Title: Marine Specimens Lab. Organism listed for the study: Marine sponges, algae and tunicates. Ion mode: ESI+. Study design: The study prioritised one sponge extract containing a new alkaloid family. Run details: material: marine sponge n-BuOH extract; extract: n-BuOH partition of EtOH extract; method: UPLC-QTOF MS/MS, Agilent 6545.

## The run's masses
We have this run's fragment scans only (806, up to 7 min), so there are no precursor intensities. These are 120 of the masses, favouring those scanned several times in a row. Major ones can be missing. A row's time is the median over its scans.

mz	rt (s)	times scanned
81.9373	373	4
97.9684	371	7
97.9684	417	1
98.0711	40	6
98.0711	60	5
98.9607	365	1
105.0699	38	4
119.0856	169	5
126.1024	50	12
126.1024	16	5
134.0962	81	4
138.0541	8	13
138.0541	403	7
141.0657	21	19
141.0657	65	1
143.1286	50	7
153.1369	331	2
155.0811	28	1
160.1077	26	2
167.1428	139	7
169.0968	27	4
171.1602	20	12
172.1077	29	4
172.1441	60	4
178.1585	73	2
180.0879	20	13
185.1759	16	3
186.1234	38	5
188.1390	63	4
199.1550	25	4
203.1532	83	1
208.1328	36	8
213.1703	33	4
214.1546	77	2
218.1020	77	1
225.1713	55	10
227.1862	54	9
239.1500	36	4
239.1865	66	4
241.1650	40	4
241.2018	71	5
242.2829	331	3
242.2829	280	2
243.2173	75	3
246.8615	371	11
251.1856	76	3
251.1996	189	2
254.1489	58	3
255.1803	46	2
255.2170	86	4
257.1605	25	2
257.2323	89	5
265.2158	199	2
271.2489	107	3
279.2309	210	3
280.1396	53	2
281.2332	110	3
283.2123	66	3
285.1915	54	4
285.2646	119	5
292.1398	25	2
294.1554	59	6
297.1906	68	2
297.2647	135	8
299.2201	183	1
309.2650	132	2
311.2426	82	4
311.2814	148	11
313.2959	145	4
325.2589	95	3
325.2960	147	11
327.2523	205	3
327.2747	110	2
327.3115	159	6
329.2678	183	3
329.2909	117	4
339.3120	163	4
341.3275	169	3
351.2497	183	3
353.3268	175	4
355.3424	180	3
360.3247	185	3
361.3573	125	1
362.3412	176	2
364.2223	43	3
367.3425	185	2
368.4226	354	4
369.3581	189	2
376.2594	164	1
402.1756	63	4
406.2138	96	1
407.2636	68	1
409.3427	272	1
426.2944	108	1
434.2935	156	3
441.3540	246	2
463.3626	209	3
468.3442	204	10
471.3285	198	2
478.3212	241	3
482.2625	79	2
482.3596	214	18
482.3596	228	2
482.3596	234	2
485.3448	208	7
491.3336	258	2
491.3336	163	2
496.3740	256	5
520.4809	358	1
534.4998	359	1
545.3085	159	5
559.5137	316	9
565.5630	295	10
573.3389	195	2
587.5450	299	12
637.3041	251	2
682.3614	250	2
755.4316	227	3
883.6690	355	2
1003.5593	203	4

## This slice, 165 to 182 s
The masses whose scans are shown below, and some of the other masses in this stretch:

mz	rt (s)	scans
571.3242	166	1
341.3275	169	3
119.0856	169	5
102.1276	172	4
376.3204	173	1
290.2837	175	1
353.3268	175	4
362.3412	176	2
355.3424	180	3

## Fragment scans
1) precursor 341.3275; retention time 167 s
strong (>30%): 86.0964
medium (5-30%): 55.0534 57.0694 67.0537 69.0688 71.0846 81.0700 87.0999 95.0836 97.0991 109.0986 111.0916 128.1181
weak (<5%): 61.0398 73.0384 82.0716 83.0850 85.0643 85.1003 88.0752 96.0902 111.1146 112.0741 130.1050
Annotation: By mass alone: 111.0916 C6H11N2+, 86.0964 C5H12N+, 81.0700 C6H9+, 71.0846 C5H11+, 69.0688 C5H9+, 57.0694 C4H9+, 55.0534 C4H7+.

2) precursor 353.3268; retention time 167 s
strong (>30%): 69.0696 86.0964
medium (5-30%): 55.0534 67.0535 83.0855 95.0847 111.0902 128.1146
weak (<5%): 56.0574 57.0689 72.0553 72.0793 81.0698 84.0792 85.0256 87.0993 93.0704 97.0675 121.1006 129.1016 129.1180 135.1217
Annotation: By mass alone: 86.0964 C5H12N+, 83.0855 C6H11+, 69.0696 C5H9+, 55.0534 C4H7+. Candidate ion formulas, none certain: C20H41N4O+ 0.15.

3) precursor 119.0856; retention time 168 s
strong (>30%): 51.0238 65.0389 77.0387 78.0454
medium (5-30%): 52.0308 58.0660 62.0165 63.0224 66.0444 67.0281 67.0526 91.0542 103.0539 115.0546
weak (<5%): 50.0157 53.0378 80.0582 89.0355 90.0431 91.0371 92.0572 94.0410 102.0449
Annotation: Composition C9H11+; not identified further.
Peaks:
  103.0539 C8H7+ (loss of CH4)
  91.0542 C7H7+ (loss of C2H4)
  77.0387 C6H5+ (loss of C3H6)
  65.0389 C5H5+ (loss of C4H6)
  63.0224 C5H3+ (loss of C4H8)
  51.0238 C4H3+ (loss of C5H8)

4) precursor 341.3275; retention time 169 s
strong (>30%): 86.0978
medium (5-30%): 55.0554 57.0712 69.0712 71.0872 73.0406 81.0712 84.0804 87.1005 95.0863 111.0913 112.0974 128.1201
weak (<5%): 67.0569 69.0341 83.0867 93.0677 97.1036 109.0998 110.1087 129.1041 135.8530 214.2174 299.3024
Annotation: By mass alone: 95.0863 C7H11+, 86.0978 C5H12N+, 84.0804 C5H10N+, 81.0712 C6H9+, 73.0406 C2H5N2O+, 69.0712 C5H9+, 57.0712 C4H9+, 55.0554 C4H7+.

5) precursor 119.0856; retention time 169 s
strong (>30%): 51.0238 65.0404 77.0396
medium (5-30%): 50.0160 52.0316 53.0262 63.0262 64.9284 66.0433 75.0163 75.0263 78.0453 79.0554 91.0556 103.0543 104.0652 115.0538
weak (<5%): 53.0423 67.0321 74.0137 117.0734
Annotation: Composition C9H11+; not identified further.
Peaks:
  103.0543 C8H7+ (loss of CH4)
  91.0556 C7H7+ (loss of C2H4)
  79.0554 C6H7+ (loss of C3H4)
  77.0396 C6H5+ (loss of C3H6)
  51.0238 C4H3+ (loss of C5H8)

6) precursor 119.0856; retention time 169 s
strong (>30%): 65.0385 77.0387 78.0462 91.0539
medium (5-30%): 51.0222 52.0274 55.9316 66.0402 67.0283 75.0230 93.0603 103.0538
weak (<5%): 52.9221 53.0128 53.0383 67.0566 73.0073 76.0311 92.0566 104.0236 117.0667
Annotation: Composition C9H11+; not identified further.
Peaks:
  103.0538 C8H7+ (loss of CH4)
  91.0539 C7H7+ (loss of C2H4)
  77.0387 C6H5+ (loss of C3H6)
  65.0385 C5H5+ (loss of C4H6)
  53.0383 C4H5+ (loss of C5H6)
  51.0222 C4H3+ (loss of C5H8)

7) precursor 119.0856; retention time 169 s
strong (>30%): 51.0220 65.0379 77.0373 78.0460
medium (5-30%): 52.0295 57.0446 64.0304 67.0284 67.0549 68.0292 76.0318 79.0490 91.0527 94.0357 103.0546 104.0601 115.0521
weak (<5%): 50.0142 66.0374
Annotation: Composition C9H11+; not identified further.
Peaks:
  103.0546 C8H7+ (loss of CH4)
  91.0527 C7H7+ (loss of C2H4)
  77.0373 C6H5+ (loss of C3H6)
  67.0549 C5H7+ (loss of C4H4)
  65.0379 C5H5+ (loss of C4H6)
  51.0220 C4H3+ (loss of C5H8)

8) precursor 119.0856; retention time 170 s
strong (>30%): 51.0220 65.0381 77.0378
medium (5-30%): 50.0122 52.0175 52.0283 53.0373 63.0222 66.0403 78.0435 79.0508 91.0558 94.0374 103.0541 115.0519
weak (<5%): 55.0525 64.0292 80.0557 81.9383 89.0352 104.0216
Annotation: Composition C9H11+; not identified further. This scan alone may not settle the call.
Peaks:
  103.0541 C8H7+ (loss of CH4)
  77.0378 C6H5+ (loss of C3H6)
  65.0381 C5H5+ (loss of C4H6)
  63.0222 C5H3+ (loss of C4H8)
  53.0373 C4H5+ (loss of C5H6)
  51.0220 C4H3+ (loss of C5H8)

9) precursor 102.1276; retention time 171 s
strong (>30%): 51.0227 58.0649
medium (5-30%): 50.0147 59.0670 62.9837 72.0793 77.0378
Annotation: C6H16N+; most likely C6H15N as [M+H]+. No structure assigned.
Candidates, with the chance of each:
  41% Triethylamine, CCN(CC)CC as [M+H]+
  6% trimethyl(propyl)azanium, CCC[N+](C)(C)C as [M]+
  5% N,N-dimethylbutylamine, CCCCN(C)C as [M+H]+
  3% hexylamine, CCCCCCN as [M+H]+
  45% none of these
Peaks:
  72.0793 C4H10N+ (loss of C2H6)
  58.0649 C3H8N+ (loss of C3H8)

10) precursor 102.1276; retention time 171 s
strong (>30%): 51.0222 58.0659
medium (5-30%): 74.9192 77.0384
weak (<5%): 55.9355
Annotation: C6H16N+; most likely C6H15N as [M+H]+. No structure assigned.
Candidates, with the chance of each:
  41% Triethylamine, CCN(CC)CC as [M+H]+
  6% trimethyl(propyl)azanium, CCC[N+](C)(C)C as [M]+
  5% N,N-dimethylbutylamine, CCCCN(C)C as [M+H]+
  3% hexylamine, CCCCCCN as [M+H]+
  45% none of these
Peaks:
  58.0659 C3H8N+ (loss of C3H8)

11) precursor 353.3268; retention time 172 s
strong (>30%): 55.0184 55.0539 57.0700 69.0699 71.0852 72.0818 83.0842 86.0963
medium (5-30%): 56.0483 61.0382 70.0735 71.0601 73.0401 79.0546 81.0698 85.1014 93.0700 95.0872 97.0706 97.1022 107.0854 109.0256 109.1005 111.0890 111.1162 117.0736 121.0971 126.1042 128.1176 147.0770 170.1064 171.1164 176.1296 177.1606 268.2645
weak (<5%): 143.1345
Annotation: By mass alone: 111.1162 C8H15+, 107.0854 C8H11+, 97.1022 C7H13+, 93.0700 C7H9+, 86.0963 C5H12N+, 85.1014 C6H13+, 83.0842 C6H11+, 81.0698 C6H9+, 79.0546 C6H7+, 73.0401 C2H5N2O+, 72.0818 C4H10N+, 71.0852 C5H11+, 71.0601 C3H7N2+, 69.0699 C5H9+, 57.0700 C4H9+, 56.0483 C3H6N+, 55.0539 C4H7+, 55.0184 C3H3O+.

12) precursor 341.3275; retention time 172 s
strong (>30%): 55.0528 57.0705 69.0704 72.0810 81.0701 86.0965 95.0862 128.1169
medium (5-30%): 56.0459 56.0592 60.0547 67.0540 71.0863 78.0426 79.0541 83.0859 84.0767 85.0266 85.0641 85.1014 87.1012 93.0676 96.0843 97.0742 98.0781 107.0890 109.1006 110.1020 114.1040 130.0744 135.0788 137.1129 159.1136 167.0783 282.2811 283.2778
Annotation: By mass alone: 128.1169 C6H14N3+, 95.0862 C7H11+, 86.0965 C5H12N+, 85.1014 C6H13+, 83.0859 C6H11+, 81.0701 C6H9+, 79.0541 C6H7+, 72.0810 C4H10N+, 71.0863 C5H11+, 69.0704 C5H9+, 57.0705 C4H9+, 55.0528 C4H7+.

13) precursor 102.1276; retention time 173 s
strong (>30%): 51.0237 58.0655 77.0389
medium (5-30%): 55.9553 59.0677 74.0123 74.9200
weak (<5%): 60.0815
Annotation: C6H16N+; most likely C6H15N as [M+H]+. No structure assigned.

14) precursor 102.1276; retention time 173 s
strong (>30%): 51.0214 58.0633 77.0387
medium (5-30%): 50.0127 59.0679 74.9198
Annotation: Composition C6H16N+; not identified further. This scan alone may not settle the call. Much of the strong signal is not assigned to this ion.

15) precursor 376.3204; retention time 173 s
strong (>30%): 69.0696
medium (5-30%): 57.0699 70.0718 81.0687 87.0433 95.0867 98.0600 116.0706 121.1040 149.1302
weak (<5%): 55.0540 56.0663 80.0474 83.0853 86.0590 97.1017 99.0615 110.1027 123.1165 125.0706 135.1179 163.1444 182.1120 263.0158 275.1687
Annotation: C24H42NO2+; most likely C24H41NO2 as [M+H]+. No structure assigned.
Peaks:
  116.0706 C5H10NO2+
  98.0600 C5H8NO+
  95.0867 C7H11+
  87.0433 C4H7O2+
  81.0687 C6H9+
  69.0696 C5H9+
  57.0699 C4H9+

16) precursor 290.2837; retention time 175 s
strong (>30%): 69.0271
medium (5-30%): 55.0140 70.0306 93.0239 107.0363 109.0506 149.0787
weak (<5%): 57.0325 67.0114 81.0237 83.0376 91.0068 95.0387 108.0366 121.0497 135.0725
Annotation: Tentative composition C20H36N+. This scan alone may not settle the call. Much of the strong signal is not assigned to this ion.

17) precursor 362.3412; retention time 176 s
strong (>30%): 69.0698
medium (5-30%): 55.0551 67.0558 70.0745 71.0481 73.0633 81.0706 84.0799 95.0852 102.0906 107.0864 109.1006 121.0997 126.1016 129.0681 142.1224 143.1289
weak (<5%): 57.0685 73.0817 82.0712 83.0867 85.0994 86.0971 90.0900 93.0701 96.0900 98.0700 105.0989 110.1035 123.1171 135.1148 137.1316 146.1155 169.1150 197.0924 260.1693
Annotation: Candidate ion formulas, none certain: C24H44NO+ 0.81. Top candidate: [M+H]+ of C24H43NO. If C24H44NO+: fragments: 142.1224 C8H16NO+, 123.1171 C9H15+, 121.0997 C9H13+, 109.1006 C8H13+, 107.0864 C8H11+, 102.0906 C5H12NO+, 95.0852 C7H11+, 93.0701 C7H9+, 84.0799 C5H10N+, 81.0706 C6H9+, 73.0633 C4H9O+, 71.0481 C4H7O+, 69.0698 C5H9+, 55.0551 C4H7+.

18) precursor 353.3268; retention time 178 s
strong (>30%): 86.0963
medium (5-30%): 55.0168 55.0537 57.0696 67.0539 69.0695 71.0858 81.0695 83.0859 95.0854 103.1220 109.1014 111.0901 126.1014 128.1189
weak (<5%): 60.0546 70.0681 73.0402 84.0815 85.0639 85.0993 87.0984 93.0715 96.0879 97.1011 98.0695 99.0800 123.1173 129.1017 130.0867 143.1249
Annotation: By mass alone: 109.1014 C8H13+, 103.1220 C5H15N2+, 95.0854 C7H11+, 86.0963 C5H12N+, 83.0859 C6H11+, 71.0858 C5H11+, 69.0695 C5H9+, 57.0696 C4H9+, 55.0537 C4H7+, 55.0168 C3H3O+. Candidate ion formulas, none certain: C20H41N4O+ 0.14.

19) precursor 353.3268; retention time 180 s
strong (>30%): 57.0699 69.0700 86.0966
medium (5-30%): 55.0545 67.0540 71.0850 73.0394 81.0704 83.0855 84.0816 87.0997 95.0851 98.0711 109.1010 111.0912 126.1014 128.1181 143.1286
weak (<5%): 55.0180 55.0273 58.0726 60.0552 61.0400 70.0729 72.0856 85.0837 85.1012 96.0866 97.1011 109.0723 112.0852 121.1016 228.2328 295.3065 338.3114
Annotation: By mass alone: 109.1010 C8H13+, 86.0966 C5H12N+, 84.0816 C5H10N+, 83.0855 C6H11+, 81.0704 C6H9+, 73.0394 C2H5N2O+, 71.0850 C5H11+, 69.0700 C5H9+, 57.0699 C4H9+, 55.0545 C4H7+.

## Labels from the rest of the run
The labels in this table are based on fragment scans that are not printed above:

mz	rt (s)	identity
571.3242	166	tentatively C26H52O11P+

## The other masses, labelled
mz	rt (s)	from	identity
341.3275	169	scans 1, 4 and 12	unknown
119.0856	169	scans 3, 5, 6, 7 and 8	C9H11+
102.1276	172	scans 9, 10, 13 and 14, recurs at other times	probably C6H15N [M+H]+ (perhaps background, or a peak's tail)
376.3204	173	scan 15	probably C24H41NO2 [M+H]+
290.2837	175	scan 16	tentatively C20H36N+ (the spectrum may be mixed)
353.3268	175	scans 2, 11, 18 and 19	unknown
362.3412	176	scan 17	unknown
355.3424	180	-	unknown